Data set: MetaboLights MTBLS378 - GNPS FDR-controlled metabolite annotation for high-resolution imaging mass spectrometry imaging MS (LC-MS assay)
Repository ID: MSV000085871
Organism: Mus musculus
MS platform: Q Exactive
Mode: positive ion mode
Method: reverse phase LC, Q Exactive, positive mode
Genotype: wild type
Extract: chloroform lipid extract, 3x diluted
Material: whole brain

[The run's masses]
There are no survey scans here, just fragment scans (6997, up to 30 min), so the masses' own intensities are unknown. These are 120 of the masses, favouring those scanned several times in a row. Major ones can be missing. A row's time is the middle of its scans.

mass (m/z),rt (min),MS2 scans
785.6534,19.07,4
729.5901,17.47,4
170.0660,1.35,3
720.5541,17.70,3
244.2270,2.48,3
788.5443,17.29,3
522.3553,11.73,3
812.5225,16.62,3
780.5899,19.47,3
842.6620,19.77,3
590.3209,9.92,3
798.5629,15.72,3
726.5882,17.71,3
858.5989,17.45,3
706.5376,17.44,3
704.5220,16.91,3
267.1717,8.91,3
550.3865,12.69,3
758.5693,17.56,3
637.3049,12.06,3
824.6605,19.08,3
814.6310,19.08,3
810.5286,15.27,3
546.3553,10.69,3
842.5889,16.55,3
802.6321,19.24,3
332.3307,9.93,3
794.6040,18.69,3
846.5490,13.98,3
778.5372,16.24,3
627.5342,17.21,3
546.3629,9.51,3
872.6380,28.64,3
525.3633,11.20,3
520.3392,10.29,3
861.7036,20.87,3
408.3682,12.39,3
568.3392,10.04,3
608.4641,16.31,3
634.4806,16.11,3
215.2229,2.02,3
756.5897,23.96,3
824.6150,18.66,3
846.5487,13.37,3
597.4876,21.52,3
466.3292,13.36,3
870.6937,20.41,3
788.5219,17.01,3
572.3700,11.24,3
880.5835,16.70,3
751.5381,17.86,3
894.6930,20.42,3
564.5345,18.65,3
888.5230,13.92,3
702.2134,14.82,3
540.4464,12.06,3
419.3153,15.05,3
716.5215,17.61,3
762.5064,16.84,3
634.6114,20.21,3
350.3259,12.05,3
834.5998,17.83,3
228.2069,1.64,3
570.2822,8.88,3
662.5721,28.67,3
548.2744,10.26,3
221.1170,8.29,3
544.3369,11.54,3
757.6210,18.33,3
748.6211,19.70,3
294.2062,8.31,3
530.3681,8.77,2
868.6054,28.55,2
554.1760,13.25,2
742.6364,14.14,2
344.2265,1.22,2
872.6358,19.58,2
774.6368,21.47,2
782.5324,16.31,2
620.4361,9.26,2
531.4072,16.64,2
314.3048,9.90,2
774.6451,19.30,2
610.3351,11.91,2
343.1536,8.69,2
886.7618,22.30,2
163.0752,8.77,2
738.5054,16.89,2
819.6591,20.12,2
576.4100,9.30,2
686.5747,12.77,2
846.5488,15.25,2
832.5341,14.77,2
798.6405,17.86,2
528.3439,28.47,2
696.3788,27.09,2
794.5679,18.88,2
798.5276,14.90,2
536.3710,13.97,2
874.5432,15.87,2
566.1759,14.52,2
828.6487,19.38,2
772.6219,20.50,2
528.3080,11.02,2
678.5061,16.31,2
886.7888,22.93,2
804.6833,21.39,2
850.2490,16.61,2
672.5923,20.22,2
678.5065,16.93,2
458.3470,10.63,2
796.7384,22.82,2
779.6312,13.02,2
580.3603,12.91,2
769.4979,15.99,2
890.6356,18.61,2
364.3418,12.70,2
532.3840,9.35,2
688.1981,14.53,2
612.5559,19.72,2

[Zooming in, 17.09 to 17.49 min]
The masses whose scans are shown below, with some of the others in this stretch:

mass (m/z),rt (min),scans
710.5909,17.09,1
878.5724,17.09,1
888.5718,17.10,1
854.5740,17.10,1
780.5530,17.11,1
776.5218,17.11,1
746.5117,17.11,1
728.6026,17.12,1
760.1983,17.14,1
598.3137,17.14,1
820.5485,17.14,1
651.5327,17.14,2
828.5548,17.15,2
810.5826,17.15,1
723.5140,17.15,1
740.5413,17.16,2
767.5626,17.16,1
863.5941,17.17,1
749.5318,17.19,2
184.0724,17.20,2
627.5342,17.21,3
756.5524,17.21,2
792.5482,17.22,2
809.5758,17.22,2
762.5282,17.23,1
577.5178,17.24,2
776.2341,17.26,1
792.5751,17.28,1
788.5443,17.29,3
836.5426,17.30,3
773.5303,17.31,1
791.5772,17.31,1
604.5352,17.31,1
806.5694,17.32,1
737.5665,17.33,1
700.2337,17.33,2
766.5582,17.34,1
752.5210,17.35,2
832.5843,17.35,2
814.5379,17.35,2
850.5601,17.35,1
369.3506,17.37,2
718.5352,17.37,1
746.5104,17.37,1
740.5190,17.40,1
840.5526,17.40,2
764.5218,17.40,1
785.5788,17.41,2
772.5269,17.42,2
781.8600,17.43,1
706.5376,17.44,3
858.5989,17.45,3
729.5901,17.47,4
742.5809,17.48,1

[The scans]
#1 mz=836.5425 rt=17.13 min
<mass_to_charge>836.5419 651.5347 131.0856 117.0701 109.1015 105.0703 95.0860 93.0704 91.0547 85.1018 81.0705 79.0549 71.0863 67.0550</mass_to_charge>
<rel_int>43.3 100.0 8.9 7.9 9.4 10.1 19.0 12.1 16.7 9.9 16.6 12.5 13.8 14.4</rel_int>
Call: Lipid: PS 40:6 (C46H78NO10P, [M+H]+).
Fragment ions:
836.5419 C46H79NO10P+ precursor
131.0856 C10H11+
117.0701 C9H9+
109.1015 C8H13+
105.0703 C8H9+
95.0860 C7H11+
93.0704 C7H9+
91.0547 C7H7+
85.1018 C6H13+
81.0705 C6H9+
79.0549 C6H7+
71.0863 C5H11+
67.0550 C5H7+

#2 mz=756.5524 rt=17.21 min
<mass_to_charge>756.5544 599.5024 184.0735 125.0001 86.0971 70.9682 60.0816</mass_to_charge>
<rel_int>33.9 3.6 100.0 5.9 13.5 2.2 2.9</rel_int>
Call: Level 3: PC 34:3 | C42H78NO8P | [M+H]+.
Fragment ions:
756.5544 C42H79NO8P+ precursor
125.0001 C2H6O4P+
86.0971 C5H12N+

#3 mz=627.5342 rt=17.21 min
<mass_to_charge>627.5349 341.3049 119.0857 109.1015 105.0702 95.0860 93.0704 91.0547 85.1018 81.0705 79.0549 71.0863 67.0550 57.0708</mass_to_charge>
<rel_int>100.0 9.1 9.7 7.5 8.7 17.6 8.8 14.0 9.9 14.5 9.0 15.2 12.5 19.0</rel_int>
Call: Tentative composition C41H71O4+.
Fragment ions:
627.5349 C41H71O4+ precursor
119.0857 C9H11+
109.1015 C8H13+
105.0702 C8H9+
95.0860 C7H11+
93.0704 C7H9+
91.0547 C7H7+
85.1018 C6H13+
81.0705 C6H9+
79.0549 C6H7+
71.0863 C5H11+
67.0550 C5H7+
57.0708 C4H9+

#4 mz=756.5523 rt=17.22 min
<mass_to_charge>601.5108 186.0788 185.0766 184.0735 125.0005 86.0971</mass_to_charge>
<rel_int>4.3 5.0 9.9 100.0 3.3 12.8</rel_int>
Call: PC 34:3, C42H78NO8P, [M+H]+; phosphatidylcholine by its class-specific fragments.
Fragment ions:
86.0971 C5H12N+

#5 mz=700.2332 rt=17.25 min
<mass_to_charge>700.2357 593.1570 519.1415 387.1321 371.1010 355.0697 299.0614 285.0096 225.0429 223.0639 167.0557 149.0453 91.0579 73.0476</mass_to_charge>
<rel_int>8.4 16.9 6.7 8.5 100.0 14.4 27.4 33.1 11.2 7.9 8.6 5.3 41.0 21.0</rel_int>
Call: Likely siloxane background ion.

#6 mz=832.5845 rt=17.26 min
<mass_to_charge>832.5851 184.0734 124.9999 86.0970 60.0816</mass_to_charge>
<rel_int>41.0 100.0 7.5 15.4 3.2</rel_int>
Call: Fragments are those of a phosphatidylcholine. Mass fits PC 40:7, C48H82NO8P, as [M+H]+.
Fragment ions:
832.5851 C48H83NO8P+ precursor
124.9999 C2H6O4P+
86.0970 C5H12N+

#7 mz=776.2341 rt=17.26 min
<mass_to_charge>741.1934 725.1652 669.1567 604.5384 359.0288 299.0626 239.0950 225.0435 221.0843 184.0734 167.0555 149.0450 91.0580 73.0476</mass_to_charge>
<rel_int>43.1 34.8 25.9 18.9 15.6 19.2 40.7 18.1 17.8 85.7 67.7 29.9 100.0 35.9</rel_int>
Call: No annotation.

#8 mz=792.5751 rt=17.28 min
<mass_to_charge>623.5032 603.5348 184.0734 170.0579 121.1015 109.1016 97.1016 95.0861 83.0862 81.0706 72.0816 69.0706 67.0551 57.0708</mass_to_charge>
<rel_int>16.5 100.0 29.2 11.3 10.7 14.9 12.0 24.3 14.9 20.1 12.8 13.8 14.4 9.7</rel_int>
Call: The ion is C42H83NO10P+. Likely class: Glycerophospholipids.
Fragment ions:
623.5032 C34H72O7P+
603.5348 C39H71O4+
170.0579 C4H13NO4P+
121.1015 C9H13+
109.1016 C8H13+
97.1016 C7H13+
95.0861 C7H11+
83.0862 C6H11+
81.0706 C6H9+
69.0706 C5H9+
67.0551 C5H7+
57.0708 C4H9+

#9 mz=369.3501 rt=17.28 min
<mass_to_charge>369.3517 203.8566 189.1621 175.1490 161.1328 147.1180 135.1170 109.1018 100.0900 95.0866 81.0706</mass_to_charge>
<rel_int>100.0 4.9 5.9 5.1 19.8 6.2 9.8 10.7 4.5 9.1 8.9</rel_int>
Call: The ion is C27H45+. Likely class: Steroids and steroid derivatives.
Fragment ions:
369.3517 C27H45+ precursor
175.1490 C13H19+
161.1328 C12H17+
147.1180 C11H15+
135.1170 C10H15+
109.1018 C8H13+
95.0866 C7H11+
81.0706 C6H9+
Chance of each structure:
Cholestan-3-One, CC(C)CCCC(C)C1CCC2C3CCC4CC(=O)CCC4(C)C3CCC12C as [M+H-H2O]+ (0.14)
5-beta-cholestan-3-beta,6-beta-diol, CC(C)CCCC(C)C1CCC2C3CC(O)C4CC(O)CCC4(C)C3CCC12C as [M+H-2H2O]+ (0.05)
CC(C)CCCC(C)C1CCC2C3CCC4CC(O)CC(O)C4(C)C3CCC12C as [M+H-2H2O]+ (0.05)
5alpha-Hydroxycholesterol, CC(C)CCCC(C)C1CCC2C3CCC4(O)CC(O)CCC4(C)C3CCC12C as [M+H-2H2O]+ (0.03)
5beta-cholestane-3alpha,7alpha-diol, CC(C)CCCC(C)C1CCC2C3C(O)CC4CC(O)CCC4(C)C3CCC12C as [M+H-2H2O]+ (0.03)
none of these (0.70)

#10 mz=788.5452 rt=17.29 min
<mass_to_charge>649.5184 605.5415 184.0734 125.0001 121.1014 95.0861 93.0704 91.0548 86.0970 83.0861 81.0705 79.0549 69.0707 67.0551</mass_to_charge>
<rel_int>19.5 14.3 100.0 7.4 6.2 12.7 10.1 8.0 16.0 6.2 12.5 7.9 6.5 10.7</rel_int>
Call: Probably PS 36:2, C42H78NO10P, as [M+H]+.
Fragment ions:
649.5184 C36H74O7P+
605.5415 C38H71NO4+•
125.0001 C2H6O4P+
121.1014 C9H13+
95.0861 C7H11+
93.0704 C7H9+
91.0548 C7H7+
86.0970 C5H12N+
83.0861 C6H11+
81.0705 C6H9+
79.0549 C6H7+
69.0707 C5H9+
67.0551 C5H7+

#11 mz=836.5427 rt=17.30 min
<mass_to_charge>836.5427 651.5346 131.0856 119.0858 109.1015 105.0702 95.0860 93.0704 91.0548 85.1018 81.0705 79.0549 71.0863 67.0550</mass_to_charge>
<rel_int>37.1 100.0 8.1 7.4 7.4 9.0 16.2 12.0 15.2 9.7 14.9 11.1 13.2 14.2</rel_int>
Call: Fragments are those of a phosphatidylserine. Mass fits PS 40:6, C46H78NO10P, as [M+H]+. Only the total of carbons and double bonds is known.
Fragment ions:
836.5427 C46H79NO10P+ precursor
131.0856 C10H11+
119.0858 C9H11+
109.1015 C8H13+
105.0702 C8H9+
95.0860 C7H11+
93.0704 C7H9+
91.0548 C7H7+
85.1018 C6H13+
81.0705 C6H9+
79.0549 C6H7+
71.0863 C5H11+
67.0550 C5H7+

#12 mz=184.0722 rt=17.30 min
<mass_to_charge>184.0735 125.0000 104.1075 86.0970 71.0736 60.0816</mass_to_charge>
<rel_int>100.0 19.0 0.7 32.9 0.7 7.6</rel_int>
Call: The ion is C5H15NO4P+.
Fragment ions:
125.0000 C2H6O4P+ (loss of C3H9N)
86.0970 C5H12N+ (loss of H3PO4)
60.0816 C3H10N+
Chance of each structure for C5H14NO4P [M]+:
Phosphocholine, C[N+](C)(C)CCOP(=O)([O-])O (0.48)
none of these (0.52)

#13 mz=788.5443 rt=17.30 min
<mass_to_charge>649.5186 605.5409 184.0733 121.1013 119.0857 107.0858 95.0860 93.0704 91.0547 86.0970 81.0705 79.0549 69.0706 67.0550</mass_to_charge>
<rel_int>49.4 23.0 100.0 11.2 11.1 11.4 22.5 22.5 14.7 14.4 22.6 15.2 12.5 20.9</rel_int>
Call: C42H79NO10P+; most likely C42H78NO10P as [M+H]+. No structure assigned.
Fragment ions:
649.5186 C36H74O7P+
605.5409 C38H71NO4+•
121.1013 C9H13+
119.0857 C9H11+
107.0858 C8H11+
95.0860 C7H11+
93.0704 C7H9+
91.0547 C7H7+
86.0970 C5H12N+
81.0705 C6H9+
79.0549 C6H7+
69.0706 C5H9+
67.0550 C5H7+

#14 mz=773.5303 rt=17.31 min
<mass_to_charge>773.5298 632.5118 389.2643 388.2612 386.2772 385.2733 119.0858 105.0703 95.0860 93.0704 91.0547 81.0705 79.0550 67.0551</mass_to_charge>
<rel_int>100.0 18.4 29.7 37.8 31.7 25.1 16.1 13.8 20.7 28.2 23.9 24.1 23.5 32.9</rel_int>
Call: Low-mass fragments fit 119.0858 C9H11+, 105.0703 C8H9+, 95.0860 C7H11+, 93.0704 C7H9+, 91.0547 C7H7+, 81.0705 C6H9+, 79.0550 C6H7+, 67.0551 C5H7+.

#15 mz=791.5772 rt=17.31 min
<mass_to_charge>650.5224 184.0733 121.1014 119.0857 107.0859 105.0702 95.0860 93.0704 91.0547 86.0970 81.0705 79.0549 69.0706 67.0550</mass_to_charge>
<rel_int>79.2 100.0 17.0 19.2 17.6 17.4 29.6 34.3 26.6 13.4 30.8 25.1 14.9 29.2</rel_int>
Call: Low-mass fragments fit 121.1014 C9H13+, 119.0857 C9H11+, 107.0859 C8H11+, 105.0702 C8H9+, 95.0860 C7H11+, 93.0704 C7H9+, 91.0547 C7H7+, 86.0970 C5H12N+, 81.0705 C6H9+, 79.0549 C6H7+, 69.0706 C5H9+, 67.0550 C5H7+.

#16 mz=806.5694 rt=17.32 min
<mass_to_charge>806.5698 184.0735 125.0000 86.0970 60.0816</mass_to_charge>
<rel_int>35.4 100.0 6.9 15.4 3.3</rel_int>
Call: phosphatidylcholine; PC 38:6; C46H80NO8P; [M+H]+.
Fragment ions:
806.5698 C46H81NO8P+ precursor
125.0000 C2H6O4P+
86.0970 C5H12N+

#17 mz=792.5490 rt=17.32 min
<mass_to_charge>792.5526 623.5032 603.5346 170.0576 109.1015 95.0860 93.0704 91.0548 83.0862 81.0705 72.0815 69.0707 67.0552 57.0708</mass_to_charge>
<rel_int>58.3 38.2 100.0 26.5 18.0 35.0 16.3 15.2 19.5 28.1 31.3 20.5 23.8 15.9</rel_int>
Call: Low-mass fragments fit 109.1015 C8H13+, 95.0860 C7H11+, 93.0704 C7H9+, 91.0548 C7H7+, 83.0862 C6H11+, 81.0705 C6H9+, 72.0815 C4H10N+, 69.0707 C5H9+, 67.0552 C5H7+, 57.0708 C4H9+.

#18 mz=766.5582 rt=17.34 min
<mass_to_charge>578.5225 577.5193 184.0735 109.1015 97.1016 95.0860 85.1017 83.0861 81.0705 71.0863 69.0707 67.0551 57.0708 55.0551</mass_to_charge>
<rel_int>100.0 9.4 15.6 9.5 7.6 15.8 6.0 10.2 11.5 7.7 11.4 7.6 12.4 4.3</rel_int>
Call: C40H81NO10P+; most likely C40H77O10P as [M+NH4]+. No structure assigned. Likely class: Glycerophospholipids.
Fragment ions:
577.5193 C37H69O4+
109.1015 C8H13+
97.1016 C7H13+
95.0860 C7H11+
85.1017 C6H13+
83.0861 C6H11+
81.0705 C6H9+
71.0863 C5H11+
69.0707 C5H9+
67.0551 C5H7+
57.0708 C4H9+
55.0551 C4H7+

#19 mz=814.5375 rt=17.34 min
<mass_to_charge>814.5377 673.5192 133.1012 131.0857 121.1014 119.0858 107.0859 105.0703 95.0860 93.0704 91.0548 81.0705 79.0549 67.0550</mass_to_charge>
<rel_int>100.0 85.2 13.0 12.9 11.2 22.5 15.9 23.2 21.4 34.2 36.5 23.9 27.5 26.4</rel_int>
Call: The ion is C47H77NO8P+. Likely class: Glycerophospholipids.
Fragment ions:
814.5377 C47H77NO8P+ precursor
133.1012 C10H13+
131.0857 C10H11+
121.1014 C9H13+
119.0858 C9H11+
107.0859 C8H11+
105.0703 C8H9+
95.0860 C7H11+
93.0704 C7H9+
91.0548 C7H7+
81.0705 C6H9+
79.0549 C6H7+
67.0550 C5H7+

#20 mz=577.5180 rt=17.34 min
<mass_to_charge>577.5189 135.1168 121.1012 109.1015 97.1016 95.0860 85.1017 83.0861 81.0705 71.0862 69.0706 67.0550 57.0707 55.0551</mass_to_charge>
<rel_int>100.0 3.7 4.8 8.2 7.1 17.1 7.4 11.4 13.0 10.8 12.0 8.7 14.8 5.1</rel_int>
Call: The ion is C37H69O4+. Likely class: Glycerolipids.
Fragment ions:
577.5189 C37H69O4+ precursor
135.1168 C10H15+
121.1012 C9H13+
109.1015 C8H13+
97.1016 C7H13+
95.0860 C7H11+
85.1017 C6H13+
83.0861 C6H11+
81.0705 C6H9+
71.0862 C5H11+
69.0706 C5H9+
67.0550 C5H7+
57.0707 C4H9+
55.0551 C4H7+

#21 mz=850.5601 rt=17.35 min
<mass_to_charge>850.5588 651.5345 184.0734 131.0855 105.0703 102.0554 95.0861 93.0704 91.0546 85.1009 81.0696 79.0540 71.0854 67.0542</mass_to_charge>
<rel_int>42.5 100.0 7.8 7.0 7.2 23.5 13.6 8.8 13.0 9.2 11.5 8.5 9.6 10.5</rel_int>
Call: Tentative composition C47H81NO10P+.

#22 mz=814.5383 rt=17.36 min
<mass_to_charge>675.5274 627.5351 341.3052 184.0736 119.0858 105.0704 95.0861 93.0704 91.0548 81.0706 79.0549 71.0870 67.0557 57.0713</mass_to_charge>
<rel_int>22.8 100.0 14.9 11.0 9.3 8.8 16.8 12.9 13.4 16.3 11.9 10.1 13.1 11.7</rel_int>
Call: Tentative composition C47H77NO8P+. Likely class: Glycerophospholipids.
Fragment ions:
627.5351 C41H71O4+
341.3052 C21H41O3+
119.0858 C9H11+
105.0704 C8H9+
95.0861 C7H11+
93.0704 C7H9+
91.0548 C7H7+
81.0706 C6H9+
79.0549 C6H7+

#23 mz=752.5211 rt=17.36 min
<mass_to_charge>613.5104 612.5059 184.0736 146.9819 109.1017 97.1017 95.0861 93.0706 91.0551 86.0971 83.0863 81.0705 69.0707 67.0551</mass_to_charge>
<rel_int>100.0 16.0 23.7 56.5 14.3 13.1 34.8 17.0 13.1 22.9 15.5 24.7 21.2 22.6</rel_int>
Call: The ion is C42H75NO8P+. Likely class: Glycerophospholipids. This scan alone may not settle the call.
Fragment ions:
613.5104 C39H67NO4+•
109.1017 C8H13+
97.1017 C7H13+
95.0861 C7H11+
93.0706 C7H9+
91.0551 C7H7+
86.0971 C5H12N+
83.0863 C6H11+
81.0705 C6H9+
69.0707 C5H9+
67.0551 C5H7+

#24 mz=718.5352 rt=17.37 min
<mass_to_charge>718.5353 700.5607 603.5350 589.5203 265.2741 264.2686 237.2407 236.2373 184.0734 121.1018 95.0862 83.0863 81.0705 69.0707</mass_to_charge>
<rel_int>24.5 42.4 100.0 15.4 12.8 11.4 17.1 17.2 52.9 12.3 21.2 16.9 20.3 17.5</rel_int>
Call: Lipid: PC 31:1 (C39H76NO8P, [M+H]+).
Fragment ions:
718.5353 C39H77NO8P+ precursor
589.5203 C38H69O4+
264.2686 C18H34N+
236.2373 C16H30N+
121.1018 C9H13+
95.0862 C7H11+
83.0863 C6H11+
81.0705 C6H9+
69.0707 C5H9+

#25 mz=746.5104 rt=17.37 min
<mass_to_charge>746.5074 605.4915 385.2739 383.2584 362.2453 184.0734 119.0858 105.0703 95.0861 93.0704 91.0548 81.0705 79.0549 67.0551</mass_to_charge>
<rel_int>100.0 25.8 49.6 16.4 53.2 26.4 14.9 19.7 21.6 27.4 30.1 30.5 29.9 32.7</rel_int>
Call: Formula candidates: C43H73NO7P+ 0.54; C45H68N3O6+ 0.08. The first would be C43H72NO7P as [M+H]+. If C43H73NO7P+: peaks explained: 119.0858 C9H11+, 105.0703 C8H9+, 95.0861 C7H11+, 93.0704 C7H9+, 91.0548 C7H7+, 81.0705 C6H9+, 79.0549 C6H7+, 67.0551 C5H7+.

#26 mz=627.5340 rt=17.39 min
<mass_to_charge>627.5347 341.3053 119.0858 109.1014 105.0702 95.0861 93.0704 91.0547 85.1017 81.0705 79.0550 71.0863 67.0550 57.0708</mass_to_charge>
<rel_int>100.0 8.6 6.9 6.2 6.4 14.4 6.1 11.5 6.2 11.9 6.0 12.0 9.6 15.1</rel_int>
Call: Tentative composition C41H71O4+.
Fragment ions:
627.5347 C41H71O4+ precursor
341.3053 C21H41O3+
119.0858 C9H11+
109.1014 C8H13+
105.0702 C8H9+
95.0861 C7H11+
93.0704 C7H9+
91.0547 C7H7+
85.1017 C6H13+
81.0705 C6H9+
79.0550 C6H7+
71.0863 C5H11+
67.0550 C5H7+
57.0708 C4H9+

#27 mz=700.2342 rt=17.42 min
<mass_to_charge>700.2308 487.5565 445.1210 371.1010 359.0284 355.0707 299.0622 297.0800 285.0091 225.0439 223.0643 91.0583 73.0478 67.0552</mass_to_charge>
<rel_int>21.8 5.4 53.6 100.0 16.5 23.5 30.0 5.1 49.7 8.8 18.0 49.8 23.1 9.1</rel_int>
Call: Likely siloxane background ion.

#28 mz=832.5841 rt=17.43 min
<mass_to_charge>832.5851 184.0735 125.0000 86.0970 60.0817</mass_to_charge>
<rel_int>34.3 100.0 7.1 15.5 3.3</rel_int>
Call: Fragments are those of a phosphatidylcholine. Mass fits PC 40:7, C48H82NO8P, as [M+H]+. Sum composition; the individual chains are not resolved.
Fragment ions:
832.5851 C48H83NO8P+ precursor
125.0000 C2H6O4P+
86.0970 C5H12N+

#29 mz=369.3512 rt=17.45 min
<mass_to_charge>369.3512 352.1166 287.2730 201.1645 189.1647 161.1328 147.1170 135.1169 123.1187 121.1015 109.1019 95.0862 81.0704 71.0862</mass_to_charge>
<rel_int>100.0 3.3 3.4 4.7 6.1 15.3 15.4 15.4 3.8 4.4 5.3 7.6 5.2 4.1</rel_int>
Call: Tentatively 5-beta-cholestan-3-beta,6-beta-diol, CC(C)CCCC(C)C1CCC2C3CC(O)C4CC(O)CCC4(C)C3CCC12C or a related isomer (C27H48O2, [M+H-2H2O]+). Likely class: Steroids and steroid derivatives.
Fragment ions:
369.3512 C27H45+ precursor
201.1645 C15H21+
189.1647 C14H21+
161.1328 C12H17+
147.1170 C11H15+
135.1169 C10H15+
121.1015 C9H13+
109.1019 C8H13+
95.0862 C7H11+
81.0704 C6H9+
71.0862 C5H11+

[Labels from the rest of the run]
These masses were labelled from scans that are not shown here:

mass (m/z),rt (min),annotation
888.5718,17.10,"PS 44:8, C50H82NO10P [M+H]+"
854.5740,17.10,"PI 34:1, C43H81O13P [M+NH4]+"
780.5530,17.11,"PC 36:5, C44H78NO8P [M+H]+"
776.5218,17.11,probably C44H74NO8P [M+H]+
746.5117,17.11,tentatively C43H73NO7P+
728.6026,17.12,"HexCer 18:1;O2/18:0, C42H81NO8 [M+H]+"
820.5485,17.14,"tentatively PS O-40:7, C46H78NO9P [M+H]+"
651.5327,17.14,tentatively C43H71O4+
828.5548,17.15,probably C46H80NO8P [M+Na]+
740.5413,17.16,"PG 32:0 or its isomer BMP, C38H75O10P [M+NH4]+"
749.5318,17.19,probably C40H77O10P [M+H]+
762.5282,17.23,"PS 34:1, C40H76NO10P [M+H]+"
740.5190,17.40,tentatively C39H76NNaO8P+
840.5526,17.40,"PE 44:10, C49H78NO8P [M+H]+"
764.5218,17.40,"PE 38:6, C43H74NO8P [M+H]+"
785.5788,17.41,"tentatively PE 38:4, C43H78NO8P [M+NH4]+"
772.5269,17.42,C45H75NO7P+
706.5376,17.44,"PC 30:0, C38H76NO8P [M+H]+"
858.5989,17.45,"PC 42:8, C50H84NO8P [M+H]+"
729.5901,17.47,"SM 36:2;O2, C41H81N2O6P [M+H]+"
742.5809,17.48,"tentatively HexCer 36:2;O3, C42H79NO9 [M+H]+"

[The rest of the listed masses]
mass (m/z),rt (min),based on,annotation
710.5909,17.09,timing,probably [M+H-H2O]+ of the molecule that gives 728.6026 (HexCer 18:1;O2/18:0)
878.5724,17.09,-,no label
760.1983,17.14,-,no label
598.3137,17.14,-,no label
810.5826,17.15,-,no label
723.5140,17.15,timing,probably [M+H]+ of the molecule that gives 740.5413 (PG 32:0 or its isomer BMP)
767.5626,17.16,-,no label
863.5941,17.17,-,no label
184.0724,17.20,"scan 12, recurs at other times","C5H15NO4P+ (perhaps background, or a peak's tail)"
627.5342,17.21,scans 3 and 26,tentatively C41H71O4+
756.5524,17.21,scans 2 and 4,"PC 34:3, C42H78NO8P [M+H]+"
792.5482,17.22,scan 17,no label
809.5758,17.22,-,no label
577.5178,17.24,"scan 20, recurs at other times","C37H69O4+ (perhaps background, or a peak's tail)"
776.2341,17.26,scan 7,no label
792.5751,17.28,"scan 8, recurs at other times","C42H83NO10P+ (perhaps background, or a peak's tail)"
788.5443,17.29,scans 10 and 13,"likely PS 36:2, C42H78NO10P [M+H]+"
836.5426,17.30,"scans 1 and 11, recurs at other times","PS 40:6, C46H78NO10P [M+H]+ (perhaps background, or a peak's tail)"
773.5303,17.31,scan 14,no label
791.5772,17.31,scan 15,no label
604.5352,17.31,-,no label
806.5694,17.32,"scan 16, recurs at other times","PC 38:6, C46H80NO8P [M+H]+ (perhaps background, or a peak's tail)"
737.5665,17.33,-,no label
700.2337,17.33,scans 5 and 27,probably a siloxane background ion
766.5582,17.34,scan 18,probably C40H77O10P [M+NH4]+
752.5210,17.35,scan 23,probably C42H75NO8P+
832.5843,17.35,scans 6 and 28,"PC 40:7, C48H82NO8P [M+H]+"
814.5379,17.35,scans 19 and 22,C47H77NO8P+
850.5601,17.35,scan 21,tentatively C47H81NO10P+
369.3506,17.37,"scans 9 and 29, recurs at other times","tentatively 5-beta-cholestan-3-beta,6-beta-diol or an isomer, C27H48O2 [M+H-2H2O]+ (perhaps background, or a peak's tail)"
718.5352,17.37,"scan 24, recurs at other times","PC 31:1, C39H76NO8P [M+H]+ (perhaps background, or a peak's tail)"
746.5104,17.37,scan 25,no label
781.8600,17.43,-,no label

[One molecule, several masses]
- At 17.12 min, 2 masses probably come from one molecule, HexCer 18:1;O2/18:0 (C42H81NO8): 728.6026 [M+H]+ and 710.5909 [M+H-H2O]+.
- At 17.16 min, 2 masses probably come from one molecule, PG 32:0 or its isomer BMP (C38H75O10P): 740.5413 [M+NH4]+ and 723.5140 [M+H]+.